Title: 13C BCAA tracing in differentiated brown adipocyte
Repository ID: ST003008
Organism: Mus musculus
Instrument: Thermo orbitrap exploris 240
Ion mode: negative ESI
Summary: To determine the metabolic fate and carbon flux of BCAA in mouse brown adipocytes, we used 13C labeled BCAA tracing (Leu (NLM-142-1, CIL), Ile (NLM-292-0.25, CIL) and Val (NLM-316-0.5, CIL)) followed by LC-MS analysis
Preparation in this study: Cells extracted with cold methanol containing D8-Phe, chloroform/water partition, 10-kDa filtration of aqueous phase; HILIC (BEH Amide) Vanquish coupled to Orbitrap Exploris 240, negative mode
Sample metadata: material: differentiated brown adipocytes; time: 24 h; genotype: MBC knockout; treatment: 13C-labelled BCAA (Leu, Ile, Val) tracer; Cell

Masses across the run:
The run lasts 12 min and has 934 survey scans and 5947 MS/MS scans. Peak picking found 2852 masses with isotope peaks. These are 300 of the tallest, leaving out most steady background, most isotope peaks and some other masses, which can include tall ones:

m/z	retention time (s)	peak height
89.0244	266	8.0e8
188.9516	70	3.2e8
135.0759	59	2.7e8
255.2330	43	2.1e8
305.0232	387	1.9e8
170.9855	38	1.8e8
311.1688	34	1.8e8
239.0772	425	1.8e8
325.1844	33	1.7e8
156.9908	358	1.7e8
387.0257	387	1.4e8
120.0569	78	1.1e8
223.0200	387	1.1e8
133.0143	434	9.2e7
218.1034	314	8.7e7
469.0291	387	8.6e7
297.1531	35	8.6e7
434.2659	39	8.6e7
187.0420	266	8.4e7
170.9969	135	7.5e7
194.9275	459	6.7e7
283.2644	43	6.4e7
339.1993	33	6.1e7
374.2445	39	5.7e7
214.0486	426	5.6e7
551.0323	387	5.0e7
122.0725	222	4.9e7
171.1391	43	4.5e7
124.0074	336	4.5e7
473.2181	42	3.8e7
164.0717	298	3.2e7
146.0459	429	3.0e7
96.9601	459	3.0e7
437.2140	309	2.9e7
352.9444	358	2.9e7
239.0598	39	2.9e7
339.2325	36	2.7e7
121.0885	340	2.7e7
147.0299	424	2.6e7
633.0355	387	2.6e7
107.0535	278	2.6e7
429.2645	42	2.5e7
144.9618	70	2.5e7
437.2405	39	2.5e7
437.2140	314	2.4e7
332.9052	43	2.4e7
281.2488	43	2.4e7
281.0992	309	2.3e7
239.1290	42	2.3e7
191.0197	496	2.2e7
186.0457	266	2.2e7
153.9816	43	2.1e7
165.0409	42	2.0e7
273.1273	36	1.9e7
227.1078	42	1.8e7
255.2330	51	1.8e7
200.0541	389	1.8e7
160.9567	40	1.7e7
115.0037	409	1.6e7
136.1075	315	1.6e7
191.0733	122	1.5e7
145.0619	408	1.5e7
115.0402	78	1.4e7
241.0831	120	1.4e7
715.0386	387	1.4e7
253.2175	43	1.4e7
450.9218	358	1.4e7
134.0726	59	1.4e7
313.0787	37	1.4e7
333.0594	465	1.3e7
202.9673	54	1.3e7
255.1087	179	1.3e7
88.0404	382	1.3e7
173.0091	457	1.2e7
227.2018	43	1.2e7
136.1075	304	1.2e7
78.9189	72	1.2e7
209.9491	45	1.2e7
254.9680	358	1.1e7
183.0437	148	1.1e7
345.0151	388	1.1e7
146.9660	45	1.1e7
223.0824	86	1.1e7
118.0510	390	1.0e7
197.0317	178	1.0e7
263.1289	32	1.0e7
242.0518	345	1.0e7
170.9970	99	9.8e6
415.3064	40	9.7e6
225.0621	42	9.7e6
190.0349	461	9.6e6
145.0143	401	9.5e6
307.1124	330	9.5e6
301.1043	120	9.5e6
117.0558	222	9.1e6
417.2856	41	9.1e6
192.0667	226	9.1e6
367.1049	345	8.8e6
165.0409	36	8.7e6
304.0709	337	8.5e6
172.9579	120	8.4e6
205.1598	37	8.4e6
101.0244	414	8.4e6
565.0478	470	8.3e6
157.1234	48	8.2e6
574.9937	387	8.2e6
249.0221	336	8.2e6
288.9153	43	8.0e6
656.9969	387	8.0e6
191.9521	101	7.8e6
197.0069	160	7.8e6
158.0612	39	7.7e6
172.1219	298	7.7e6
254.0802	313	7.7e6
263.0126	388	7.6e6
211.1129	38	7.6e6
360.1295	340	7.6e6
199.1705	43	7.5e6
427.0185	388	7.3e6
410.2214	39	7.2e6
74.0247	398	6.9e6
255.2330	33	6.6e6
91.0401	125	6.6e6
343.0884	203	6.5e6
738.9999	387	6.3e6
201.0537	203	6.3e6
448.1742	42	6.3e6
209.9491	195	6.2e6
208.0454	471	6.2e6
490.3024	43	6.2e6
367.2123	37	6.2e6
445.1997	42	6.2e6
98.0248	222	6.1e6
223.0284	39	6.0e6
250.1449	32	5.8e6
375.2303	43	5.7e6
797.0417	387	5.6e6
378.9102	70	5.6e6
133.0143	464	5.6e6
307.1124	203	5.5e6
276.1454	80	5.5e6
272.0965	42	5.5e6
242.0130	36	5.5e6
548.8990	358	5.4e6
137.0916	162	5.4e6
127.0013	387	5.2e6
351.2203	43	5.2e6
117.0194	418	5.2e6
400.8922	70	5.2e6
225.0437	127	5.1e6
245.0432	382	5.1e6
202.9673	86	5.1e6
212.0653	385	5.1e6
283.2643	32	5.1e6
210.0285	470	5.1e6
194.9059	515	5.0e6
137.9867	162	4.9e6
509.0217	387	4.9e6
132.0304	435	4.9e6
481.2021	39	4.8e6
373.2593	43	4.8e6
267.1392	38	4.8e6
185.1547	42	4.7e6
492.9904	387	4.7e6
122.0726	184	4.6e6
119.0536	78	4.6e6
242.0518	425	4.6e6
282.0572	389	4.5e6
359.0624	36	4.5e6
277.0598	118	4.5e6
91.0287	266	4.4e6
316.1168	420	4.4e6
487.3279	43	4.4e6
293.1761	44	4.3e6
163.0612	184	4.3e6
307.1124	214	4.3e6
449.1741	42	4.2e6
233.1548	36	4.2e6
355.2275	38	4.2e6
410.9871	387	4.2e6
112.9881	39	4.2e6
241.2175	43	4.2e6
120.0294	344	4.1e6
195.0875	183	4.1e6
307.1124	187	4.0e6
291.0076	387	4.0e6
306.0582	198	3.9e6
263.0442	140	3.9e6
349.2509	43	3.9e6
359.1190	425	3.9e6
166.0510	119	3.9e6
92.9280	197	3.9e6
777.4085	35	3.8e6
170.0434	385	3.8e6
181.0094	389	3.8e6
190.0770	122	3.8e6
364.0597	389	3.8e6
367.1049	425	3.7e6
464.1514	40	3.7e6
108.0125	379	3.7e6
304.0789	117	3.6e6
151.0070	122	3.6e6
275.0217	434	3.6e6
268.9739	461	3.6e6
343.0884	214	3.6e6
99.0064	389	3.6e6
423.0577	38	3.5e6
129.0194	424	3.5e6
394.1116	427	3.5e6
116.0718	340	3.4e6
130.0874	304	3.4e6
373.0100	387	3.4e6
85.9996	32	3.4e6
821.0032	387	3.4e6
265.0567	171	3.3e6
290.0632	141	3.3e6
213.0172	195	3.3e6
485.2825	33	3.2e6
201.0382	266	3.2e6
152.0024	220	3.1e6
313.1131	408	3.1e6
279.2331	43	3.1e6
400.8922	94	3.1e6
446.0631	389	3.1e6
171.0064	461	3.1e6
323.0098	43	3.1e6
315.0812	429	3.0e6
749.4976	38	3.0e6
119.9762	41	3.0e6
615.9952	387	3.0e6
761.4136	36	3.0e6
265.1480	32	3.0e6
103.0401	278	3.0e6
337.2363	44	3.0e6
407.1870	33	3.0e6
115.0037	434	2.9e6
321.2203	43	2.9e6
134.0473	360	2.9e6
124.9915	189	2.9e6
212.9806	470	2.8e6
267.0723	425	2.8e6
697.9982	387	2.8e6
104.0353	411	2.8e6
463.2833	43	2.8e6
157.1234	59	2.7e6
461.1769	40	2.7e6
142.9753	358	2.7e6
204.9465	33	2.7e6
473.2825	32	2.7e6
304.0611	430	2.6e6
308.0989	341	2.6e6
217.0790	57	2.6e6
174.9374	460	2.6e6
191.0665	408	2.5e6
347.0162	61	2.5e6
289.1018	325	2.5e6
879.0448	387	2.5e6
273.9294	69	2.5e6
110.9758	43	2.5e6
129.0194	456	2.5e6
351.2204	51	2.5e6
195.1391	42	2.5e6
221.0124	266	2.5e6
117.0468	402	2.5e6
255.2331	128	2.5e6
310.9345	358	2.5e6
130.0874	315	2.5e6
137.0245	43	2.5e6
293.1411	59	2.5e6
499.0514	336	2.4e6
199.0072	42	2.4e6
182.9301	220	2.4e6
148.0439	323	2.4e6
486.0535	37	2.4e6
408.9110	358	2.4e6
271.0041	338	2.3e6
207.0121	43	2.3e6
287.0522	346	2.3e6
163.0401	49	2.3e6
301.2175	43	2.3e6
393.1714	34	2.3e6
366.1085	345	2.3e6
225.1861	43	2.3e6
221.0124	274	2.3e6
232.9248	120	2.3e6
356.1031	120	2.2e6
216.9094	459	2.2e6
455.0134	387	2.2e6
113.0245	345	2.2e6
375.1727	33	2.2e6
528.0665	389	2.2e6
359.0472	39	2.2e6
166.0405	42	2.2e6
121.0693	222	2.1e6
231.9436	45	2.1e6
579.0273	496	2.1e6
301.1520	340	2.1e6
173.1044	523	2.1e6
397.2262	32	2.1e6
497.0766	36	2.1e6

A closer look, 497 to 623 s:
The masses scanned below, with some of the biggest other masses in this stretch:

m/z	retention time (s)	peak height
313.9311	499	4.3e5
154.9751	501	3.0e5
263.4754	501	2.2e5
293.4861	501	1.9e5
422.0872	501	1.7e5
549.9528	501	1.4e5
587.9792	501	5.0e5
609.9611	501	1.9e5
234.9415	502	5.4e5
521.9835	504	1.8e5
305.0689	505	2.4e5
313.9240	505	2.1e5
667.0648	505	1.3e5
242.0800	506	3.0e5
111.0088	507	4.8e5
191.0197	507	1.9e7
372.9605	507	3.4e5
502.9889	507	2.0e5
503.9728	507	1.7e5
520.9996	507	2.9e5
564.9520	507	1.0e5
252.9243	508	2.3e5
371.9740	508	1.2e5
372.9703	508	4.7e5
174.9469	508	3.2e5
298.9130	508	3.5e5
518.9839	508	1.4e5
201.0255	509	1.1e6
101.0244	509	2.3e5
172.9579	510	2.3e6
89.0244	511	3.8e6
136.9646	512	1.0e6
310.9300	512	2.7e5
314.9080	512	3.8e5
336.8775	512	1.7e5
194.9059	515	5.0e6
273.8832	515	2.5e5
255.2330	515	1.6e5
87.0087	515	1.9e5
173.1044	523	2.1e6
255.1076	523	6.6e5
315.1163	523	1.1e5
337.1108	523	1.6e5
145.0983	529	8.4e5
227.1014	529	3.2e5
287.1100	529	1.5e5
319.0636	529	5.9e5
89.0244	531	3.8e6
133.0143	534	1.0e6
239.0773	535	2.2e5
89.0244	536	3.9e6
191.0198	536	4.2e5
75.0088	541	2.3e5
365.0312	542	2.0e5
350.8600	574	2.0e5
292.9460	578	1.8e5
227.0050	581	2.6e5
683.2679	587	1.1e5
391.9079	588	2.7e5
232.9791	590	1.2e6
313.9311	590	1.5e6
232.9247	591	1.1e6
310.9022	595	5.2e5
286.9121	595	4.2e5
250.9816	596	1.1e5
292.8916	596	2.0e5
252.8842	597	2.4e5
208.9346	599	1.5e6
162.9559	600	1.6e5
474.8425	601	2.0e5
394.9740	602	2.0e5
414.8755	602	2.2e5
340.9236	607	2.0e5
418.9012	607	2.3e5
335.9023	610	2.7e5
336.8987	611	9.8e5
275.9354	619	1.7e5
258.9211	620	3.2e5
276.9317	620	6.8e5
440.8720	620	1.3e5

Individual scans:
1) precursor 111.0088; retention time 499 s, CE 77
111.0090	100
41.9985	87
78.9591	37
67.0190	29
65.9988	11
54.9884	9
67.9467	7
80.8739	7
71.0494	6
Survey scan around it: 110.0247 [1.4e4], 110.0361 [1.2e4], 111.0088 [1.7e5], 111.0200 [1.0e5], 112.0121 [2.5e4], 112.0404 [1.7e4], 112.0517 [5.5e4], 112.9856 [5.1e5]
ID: Losses from the precursor: CO2 to 67.0190. By mass alone: 67.0190 C4H3O-.

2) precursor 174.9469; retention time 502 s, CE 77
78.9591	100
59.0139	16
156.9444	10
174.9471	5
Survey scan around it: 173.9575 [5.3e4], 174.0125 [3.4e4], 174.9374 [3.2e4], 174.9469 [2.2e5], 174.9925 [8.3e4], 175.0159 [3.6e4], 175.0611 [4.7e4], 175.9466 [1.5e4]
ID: Reads as inorganic or metal-containing ion. Confidence 0.80. The spectrum may be mixed.

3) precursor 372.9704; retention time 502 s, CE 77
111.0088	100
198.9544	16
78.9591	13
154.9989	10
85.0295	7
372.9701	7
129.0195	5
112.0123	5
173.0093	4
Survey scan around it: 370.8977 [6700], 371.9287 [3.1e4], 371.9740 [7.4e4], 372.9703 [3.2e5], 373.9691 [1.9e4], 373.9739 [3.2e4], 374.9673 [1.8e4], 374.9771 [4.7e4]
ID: By mass alone: 111.0088 C5H3O3-, 85.0295 C4H5O2-.

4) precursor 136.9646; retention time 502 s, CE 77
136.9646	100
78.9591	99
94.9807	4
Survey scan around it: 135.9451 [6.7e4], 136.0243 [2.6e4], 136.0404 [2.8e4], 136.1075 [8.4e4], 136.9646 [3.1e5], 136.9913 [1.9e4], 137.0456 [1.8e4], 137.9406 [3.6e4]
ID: Best ion formula, uncertain: C2H2O5P-. Confidence 0.72.
Possible structures for C2H3O5P [M-H]- (probability):
O=C1COP(=O)(O)O1 (in silico) (0.11)
something else (0.89)
Peak formulas, by exact mass:
78.9591 O3P-
136.9646 C2H2O5P- precursor

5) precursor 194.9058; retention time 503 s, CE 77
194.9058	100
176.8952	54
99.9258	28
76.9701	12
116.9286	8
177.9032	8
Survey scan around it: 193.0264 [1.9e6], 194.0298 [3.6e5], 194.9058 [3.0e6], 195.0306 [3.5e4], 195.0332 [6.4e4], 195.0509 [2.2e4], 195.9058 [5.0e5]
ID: Reads as inorganic or metal-containing ion. Confidence 0.80.

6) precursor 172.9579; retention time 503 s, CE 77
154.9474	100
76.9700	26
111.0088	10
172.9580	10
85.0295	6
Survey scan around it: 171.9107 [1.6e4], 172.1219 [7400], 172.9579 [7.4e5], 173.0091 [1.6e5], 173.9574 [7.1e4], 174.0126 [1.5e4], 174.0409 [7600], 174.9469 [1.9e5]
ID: Losses from the precursor: H2O to 154.9474. Formula candidates: C5H2ClN2OS-, score 0.10.

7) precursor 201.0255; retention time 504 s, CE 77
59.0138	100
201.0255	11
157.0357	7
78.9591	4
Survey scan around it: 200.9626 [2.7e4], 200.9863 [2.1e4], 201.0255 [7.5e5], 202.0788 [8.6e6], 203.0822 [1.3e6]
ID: Formula candidates: C5H13O4S2-, score 0.10.

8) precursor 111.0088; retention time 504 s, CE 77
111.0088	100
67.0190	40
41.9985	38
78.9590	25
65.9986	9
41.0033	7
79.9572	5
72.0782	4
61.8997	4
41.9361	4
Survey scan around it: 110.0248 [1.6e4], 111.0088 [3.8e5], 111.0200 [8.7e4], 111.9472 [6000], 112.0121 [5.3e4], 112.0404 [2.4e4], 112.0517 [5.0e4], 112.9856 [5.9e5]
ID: [M-H]- of C5H4O3; best candidate, uncertain: 2-Furoic acid, O=C(O)c1ccco1.

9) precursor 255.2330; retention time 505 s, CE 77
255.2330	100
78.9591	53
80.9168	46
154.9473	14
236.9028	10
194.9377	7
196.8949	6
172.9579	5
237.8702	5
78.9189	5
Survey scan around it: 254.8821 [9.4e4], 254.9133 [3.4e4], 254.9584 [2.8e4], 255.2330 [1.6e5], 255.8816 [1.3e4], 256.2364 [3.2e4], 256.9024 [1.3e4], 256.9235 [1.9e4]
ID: Best ion formula, uncertain: C16H31O2-. Much of the strong signal is not assigned to this ion. The spectrum may be mixed.

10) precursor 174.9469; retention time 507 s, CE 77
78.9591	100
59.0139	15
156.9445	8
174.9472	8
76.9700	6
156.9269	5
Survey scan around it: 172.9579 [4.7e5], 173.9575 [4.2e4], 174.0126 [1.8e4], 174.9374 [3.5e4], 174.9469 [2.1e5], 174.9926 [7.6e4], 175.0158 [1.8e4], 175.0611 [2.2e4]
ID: Reads as inorganic or metal-containing ion. Confidence 0.80.

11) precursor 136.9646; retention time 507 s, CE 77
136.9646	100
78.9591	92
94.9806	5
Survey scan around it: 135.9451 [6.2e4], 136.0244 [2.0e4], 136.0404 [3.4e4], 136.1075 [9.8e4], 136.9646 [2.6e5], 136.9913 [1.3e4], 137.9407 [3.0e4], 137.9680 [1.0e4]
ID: Best ion formula, uncertain: C2H2O5P-. Confidence 0.72.
Possible structures for C2H3O5P [M-H]- (probability):
O=C1COP(=O)(O)O1 (in silico) (0.11)
something else (0.89)
Peak formulas, by exact mass:
78.9591 O3P-
136.9646 C2H2O5P- precursor

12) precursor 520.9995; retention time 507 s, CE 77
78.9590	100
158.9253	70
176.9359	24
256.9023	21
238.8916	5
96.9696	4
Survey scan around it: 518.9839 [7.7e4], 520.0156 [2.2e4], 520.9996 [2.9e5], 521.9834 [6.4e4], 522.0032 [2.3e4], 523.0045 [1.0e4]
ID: Likely formula C10H17N6O13P3 ([M-H]-, ion C10H16N6O13P3-). Much of the strong signal is not assigned to this ion.

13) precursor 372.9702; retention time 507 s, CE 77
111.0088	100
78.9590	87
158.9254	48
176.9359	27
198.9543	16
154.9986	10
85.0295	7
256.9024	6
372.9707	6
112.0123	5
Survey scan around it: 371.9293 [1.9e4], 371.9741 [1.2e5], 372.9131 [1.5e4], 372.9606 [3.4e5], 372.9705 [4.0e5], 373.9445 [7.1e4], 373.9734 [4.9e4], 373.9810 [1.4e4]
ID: By mass alone: 111.0088 C5H3O3-, 85.0295 C4H5O2-.

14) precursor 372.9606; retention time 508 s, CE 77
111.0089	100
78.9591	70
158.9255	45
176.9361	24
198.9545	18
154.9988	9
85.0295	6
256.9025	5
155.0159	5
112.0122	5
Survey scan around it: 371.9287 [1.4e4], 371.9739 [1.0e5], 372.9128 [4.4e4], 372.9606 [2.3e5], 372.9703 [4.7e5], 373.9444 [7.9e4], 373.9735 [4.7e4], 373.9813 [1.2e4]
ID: Reads as inorganic or metal-containing ion. Confidence 0.80. The spectrum may be mixed.

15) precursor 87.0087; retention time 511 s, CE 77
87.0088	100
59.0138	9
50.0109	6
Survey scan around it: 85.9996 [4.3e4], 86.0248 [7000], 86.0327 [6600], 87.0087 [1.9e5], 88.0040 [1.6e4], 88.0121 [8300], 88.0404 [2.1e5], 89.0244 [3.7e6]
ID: The ion is C3H3O3-. Confidence 0.99.
Peak formulas, by exact mass:
59.0138 C2H3O2-
87.0088 C3H3O3- precursor

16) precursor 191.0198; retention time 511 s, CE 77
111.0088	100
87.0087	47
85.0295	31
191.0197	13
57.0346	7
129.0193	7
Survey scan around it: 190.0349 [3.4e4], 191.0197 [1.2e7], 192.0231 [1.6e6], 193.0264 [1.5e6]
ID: C6H8O7, seen as [M-H]-. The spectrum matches Citric acid, O=C(O)CC(O)(CC(=O)O)C(=O)O (MSI level 2). Compound class: Organic acids and derivatives > Carboxylic acids and derivatives.
Peak formulas, by exact mass:
57.0346 C3H5O-
85.0295 C4H5O2-
87.0087 C3H3O3-
111.0088 C5H3O3-
129.0193 C5H5O4-
191.0197 C6H7O7- precursor

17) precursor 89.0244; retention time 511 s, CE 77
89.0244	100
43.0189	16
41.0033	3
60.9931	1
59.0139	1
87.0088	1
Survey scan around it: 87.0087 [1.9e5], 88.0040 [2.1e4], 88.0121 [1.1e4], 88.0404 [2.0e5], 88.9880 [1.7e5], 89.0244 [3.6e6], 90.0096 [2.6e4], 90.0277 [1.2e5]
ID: The ion is C3H5O3-. Confidence 1.00.
Peak formulas, by exact mass:
41.0033 C2HO-
43.0189 C2H3O-
59.0139 C2H3O2-
60.9931 CHO3-
89.0244 C3H5O3- precursor

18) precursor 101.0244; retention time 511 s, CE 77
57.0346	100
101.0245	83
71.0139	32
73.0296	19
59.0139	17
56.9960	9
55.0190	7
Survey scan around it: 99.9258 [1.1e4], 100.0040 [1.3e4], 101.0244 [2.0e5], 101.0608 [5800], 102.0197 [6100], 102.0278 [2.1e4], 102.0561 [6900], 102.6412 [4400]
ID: The ion is C4H5O3-. Confidence 1.00.
Peak formulas, by exact mass:
55.0190 C3H3O-
57.0346 C3H5O-
59.0139 C2H3O2-
71.0139 C3H3O2-
73.0296 C3H5O2-
101.0245 C4H5O3- precursor

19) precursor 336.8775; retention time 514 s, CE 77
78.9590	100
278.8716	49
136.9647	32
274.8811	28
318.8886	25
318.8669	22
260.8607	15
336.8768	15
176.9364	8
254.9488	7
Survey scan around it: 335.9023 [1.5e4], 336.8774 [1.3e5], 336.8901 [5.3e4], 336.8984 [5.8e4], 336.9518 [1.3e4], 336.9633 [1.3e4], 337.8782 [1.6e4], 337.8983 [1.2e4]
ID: Reads as inorganic or metal-containing ion. Confidence 0.80. The spectrum may be mixed.

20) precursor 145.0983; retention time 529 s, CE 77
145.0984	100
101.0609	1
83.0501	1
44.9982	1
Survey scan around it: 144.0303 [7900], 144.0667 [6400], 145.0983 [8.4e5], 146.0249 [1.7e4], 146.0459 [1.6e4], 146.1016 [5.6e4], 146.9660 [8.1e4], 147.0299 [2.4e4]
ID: Likely formula C6H14N2O2 ([M-H]-, ion C6H13N2O2-). Confidence 0.87.
Peak formulas, by exact mass:
44.9982 CHO2-
83.0501 C5H7O-
101.0609 C5H9O2-
145.0984 C6H13N2O2- precursor

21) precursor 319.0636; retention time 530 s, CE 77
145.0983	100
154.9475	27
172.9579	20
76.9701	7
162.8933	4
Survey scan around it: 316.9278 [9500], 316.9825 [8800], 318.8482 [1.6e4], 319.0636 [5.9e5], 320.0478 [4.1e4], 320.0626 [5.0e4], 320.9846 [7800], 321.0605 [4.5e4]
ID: Formula candidates: C11H16ClN4O3S-, score 0.10.

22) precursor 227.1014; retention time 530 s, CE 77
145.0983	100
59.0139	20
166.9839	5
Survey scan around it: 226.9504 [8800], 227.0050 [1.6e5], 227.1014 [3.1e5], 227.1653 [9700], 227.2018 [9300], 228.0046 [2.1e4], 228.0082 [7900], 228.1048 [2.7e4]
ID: Comes out with scan 20, and the two masses fit one molecule, C6H14N2O2, as [M-H]- there and [M-H+CH3COONa]- here. From this scan alone: By mass alone: 145.0983 C6H13N2O2-, 59.0139 C2H3O2-.

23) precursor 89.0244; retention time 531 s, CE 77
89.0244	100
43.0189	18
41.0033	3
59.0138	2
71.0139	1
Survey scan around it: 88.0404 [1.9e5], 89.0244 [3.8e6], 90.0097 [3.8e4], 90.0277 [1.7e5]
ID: The ion is C3H5O3-. Confidence 1.00.
Peak formulas, by exact mass:
41.0033 C2HO-
43.0189 C2H3O-
59.0138 C2H3O2-
71.0139 C3H3O2-
89.0244 C3H5O3- precursor

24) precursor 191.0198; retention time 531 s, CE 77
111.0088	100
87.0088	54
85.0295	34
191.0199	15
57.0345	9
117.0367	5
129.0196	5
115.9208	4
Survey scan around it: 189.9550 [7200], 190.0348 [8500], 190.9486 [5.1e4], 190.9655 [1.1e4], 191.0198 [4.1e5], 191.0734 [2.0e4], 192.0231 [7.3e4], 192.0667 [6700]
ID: Putatively Citric acid (C6H8O7, [M-H]-): O=C(O)CC(O)(CC(=O)O)C(=O)O Isomers are not excluded.
Peak formulas, by exact mass:
57.0345 C3H5O-
85.0295 C4H5O2-
87.0088 C3H3O3-
111.0088 C5H3O3-
129.0196 C5H5O4-
191.0199 C6H7O7- precursor

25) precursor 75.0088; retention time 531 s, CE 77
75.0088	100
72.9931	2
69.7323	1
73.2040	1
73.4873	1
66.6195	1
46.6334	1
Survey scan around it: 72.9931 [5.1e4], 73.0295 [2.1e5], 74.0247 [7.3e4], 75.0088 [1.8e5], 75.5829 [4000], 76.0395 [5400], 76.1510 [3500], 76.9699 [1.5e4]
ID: The ion is C2H3O3-. This scan alone may not settle the call.

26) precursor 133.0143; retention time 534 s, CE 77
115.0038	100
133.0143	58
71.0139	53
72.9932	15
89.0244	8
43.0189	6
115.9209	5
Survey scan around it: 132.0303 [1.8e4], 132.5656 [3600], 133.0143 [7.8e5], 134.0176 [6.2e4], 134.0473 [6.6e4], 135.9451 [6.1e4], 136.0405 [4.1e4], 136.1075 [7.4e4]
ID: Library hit: Malic acid; C4H6O5; [M-H]-; O=C(O)C(O)CC(=O)O.
Peak formulas, by exact mass:
43.0189 C2H3O-
71.0139 C3H3O2-
72.9932 C2HO3-
89.0244 C3H5O3-
115.0038 C4H3O4-
133.0143 C4H5O5- precursor

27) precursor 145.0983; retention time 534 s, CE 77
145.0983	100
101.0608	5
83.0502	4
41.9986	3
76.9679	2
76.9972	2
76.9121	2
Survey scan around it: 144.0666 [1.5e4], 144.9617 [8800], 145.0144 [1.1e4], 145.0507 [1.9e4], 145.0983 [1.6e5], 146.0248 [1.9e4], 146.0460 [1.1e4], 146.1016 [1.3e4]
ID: The ion is C6H13N2O2-. Confidence 0.95.
Possible structures for C6H14N2O2 [M-H]- (probability):
2-(hydrazinylmethyl)pentanoic acid, CCCC(CNN)C(=O)O (0.12)
something else (0.88)
Peak formulas, by exact mass:
41.9986 CNO-
83.0502 C5H7O-
101.0608 C5H9O2-
145.0983 C6H13N2O2- precursor

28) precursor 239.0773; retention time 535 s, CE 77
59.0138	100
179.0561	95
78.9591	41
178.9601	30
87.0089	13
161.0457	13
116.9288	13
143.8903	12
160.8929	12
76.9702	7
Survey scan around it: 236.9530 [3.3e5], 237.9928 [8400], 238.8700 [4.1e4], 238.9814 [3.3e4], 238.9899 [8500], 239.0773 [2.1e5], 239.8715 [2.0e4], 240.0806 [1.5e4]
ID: The ion is C8H15O8-. Confidence 1.00.
Peak formulas, by exact mass:
59.0138 C2H3O2-
87.0089 C3H3O3-
161.0457 C6H9O5-
179.0561 C6H11O6-

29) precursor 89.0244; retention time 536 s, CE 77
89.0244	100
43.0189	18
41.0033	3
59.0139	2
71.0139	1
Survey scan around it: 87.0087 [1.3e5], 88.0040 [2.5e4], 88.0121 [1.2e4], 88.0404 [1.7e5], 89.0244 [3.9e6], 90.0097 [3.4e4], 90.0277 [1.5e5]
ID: The ion is C3H5O3-. Confidence 1.00.
Peak formulas, by exact mass:
41.0033 C2HO-
43.0189 C2H3O-
59.0139 C2H3O2-
71.0139 C3H3O2-
89.0244 C3H5O3- precursor

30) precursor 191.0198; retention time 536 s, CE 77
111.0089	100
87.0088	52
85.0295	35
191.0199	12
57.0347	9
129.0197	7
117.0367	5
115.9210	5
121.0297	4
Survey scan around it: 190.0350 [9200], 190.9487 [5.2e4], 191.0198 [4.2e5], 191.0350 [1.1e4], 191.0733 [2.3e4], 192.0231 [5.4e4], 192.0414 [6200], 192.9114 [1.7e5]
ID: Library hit: Citric acid; C6H8O7; [M-H]-; C(=O)(O)CC(O)(CC(=O)O)C(=O)O. Class: Carboxylic acids and derivatives.
Peak formulas, by exact mass:
57.0347 C3H5O-
85.0295 C4H5O2-
87.0088 C3H3O3-
111.0089 C5H3O3-
129.0197 C5H5O4-
191.0199 C6H7O7- precursor

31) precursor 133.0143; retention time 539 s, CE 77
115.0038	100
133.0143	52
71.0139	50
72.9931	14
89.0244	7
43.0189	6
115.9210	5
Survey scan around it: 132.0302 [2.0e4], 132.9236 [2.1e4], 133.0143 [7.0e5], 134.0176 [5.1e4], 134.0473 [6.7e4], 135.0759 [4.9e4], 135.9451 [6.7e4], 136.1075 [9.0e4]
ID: [M-H]-, C4H6O5, O=C(O)CC(O)C(=O)O, Malic acid [level 2] Isomers are not excluded.
Peak formulas, by exact mass:
43.0189 C2H3O-
71.0139 C3H3O2-
72.9931 C2HO3-
89.0244 C3H5O3-
115.0038 C4H3O4-
133.0143 C4H5O5- precursor

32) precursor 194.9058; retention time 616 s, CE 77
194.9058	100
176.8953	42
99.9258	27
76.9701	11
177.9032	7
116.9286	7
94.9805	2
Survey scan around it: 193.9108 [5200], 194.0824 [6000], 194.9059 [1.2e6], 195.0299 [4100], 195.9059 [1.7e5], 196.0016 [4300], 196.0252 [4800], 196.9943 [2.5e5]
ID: Reads as inorganic or metal-containing ion. Confidence 0.80.

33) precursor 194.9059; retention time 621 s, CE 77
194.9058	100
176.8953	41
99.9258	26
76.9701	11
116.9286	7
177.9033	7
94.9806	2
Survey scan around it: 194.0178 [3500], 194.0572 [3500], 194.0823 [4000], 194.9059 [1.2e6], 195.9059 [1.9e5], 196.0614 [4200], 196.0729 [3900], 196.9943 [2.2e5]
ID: Reads as inorganic or metal-containing ion. Confidence 0.80.

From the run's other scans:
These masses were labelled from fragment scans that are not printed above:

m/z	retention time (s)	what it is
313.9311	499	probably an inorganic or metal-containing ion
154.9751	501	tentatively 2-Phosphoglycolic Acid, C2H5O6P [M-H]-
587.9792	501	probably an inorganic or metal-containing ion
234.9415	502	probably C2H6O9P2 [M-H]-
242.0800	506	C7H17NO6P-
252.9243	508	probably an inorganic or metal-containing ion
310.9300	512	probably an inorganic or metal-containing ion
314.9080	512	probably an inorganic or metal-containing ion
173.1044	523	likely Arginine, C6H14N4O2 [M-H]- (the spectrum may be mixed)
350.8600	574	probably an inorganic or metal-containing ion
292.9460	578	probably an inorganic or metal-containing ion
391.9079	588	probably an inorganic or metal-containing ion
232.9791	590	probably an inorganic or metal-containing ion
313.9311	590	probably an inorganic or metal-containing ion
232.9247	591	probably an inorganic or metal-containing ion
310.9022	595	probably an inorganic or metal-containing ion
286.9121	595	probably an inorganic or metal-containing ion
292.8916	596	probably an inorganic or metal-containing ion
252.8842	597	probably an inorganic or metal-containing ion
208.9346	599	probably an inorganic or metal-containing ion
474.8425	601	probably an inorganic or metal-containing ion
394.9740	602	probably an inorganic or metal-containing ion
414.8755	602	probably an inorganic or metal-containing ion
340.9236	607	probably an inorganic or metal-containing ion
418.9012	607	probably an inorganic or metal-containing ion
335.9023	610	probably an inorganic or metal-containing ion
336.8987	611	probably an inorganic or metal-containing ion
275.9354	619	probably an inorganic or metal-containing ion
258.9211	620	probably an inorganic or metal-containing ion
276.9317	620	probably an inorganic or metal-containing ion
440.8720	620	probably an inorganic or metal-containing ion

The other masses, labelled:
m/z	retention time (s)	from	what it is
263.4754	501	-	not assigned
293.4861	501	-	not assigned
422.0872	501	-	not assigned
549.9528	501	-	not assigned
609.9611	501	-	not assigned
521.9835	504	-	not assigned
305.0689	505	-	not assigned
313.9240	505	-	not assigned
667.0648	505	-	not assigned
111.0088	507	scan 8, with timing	tentatively 2-Furoic acid, C5H4O3 [M-H]-, though it may just be an in-source fragment of the molecule that gives 191.0197 (putatively Citric acid)
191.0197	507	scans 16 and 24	putatively Citric acid, C6H8O7 [M-H]-
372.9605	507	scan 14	probably an inorganic or metal-containing ion
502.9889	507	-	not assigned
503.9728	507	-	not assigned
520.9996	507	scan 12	probably C10H17N6O13P3 [M-H]- (the spectrum may be mixed)
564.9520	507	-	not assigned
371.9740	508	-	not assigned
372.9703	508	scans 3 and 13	not assigned
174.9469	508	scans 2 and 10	probably an inorganic or metal-containing ion
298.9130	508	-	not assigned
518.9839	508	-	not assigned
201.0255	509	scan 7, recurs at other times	not assigned (perhaps background, or a peak's tail)
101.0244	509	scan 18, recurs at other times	C4H5O3- (perhaps background, or a peak's tail)
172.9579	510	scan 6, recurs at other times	not assigned (perhaps background, or a peak's tail)
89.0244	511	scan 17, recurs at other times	C3H5O3- (perhaps background, or a peak's tail)
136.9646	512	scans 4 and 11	tentatively C2H2O5P-
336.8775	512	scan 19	probably an inorganic or metal-containing ion
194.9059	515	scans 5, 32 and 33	probably an inorganic or metal-containing ion
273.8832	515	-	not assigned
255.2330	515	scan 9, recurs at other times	tentatively C16H31O2- (the spectrum may be mixed) (perhaps background, or a peak's tail)
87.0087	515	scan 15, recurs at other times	C3H3O3- (perhaps background, or a peak's tail)
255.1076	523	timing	probably [M-H+CH3COONa]- of the molecule that gives 173.1044 (likely Arginine)
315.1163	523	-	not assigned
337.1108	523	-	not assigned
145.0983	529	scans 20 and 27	probably C6H14N2O2 [M-H]-
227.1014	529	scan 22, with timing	probably [M-H+CH3COONa]- of the molecule that gives 145.0983 (C6H14N2O2)
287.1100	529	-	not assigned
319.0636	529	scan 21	not assigned
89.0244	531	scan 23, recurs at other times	C3H5O3- (perhaps background, or a peak's tail)
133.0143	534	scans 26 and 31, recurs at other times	putatively Malic acid, C4H6O5 [M-H]- (perhaps background, or a peak's tail)
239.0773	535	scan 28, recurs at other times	C8H15O8- (perhaps background, or a peak's tail)
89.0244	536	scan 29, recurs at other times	C3H5O3- (perhaps background, or a peak's tail)
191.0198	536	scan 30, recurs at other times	putatively Citric acid, C6H8O7 [M-H]- (perhaps background, or a peak's tail)
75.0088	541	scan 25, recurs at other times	probably C2H3O3- (perhaps background, or a peak's tail)
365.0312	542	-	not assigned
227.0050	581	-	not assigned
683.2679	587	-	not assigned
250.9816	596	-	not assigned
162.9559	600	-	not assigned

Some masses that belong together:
- At 523 s, 2 masses probably come from one molecule, likely Arginine (C6H14N4O2): 173.1044 [M-H]- and 255.1076 [M-H+CH3COONa]-.
- At 529 s, 2 masses probably come from one molecule, C6H14N2O2: 145.0983 [M-H]- and 227.1014 [M-H+CH3COONa]-.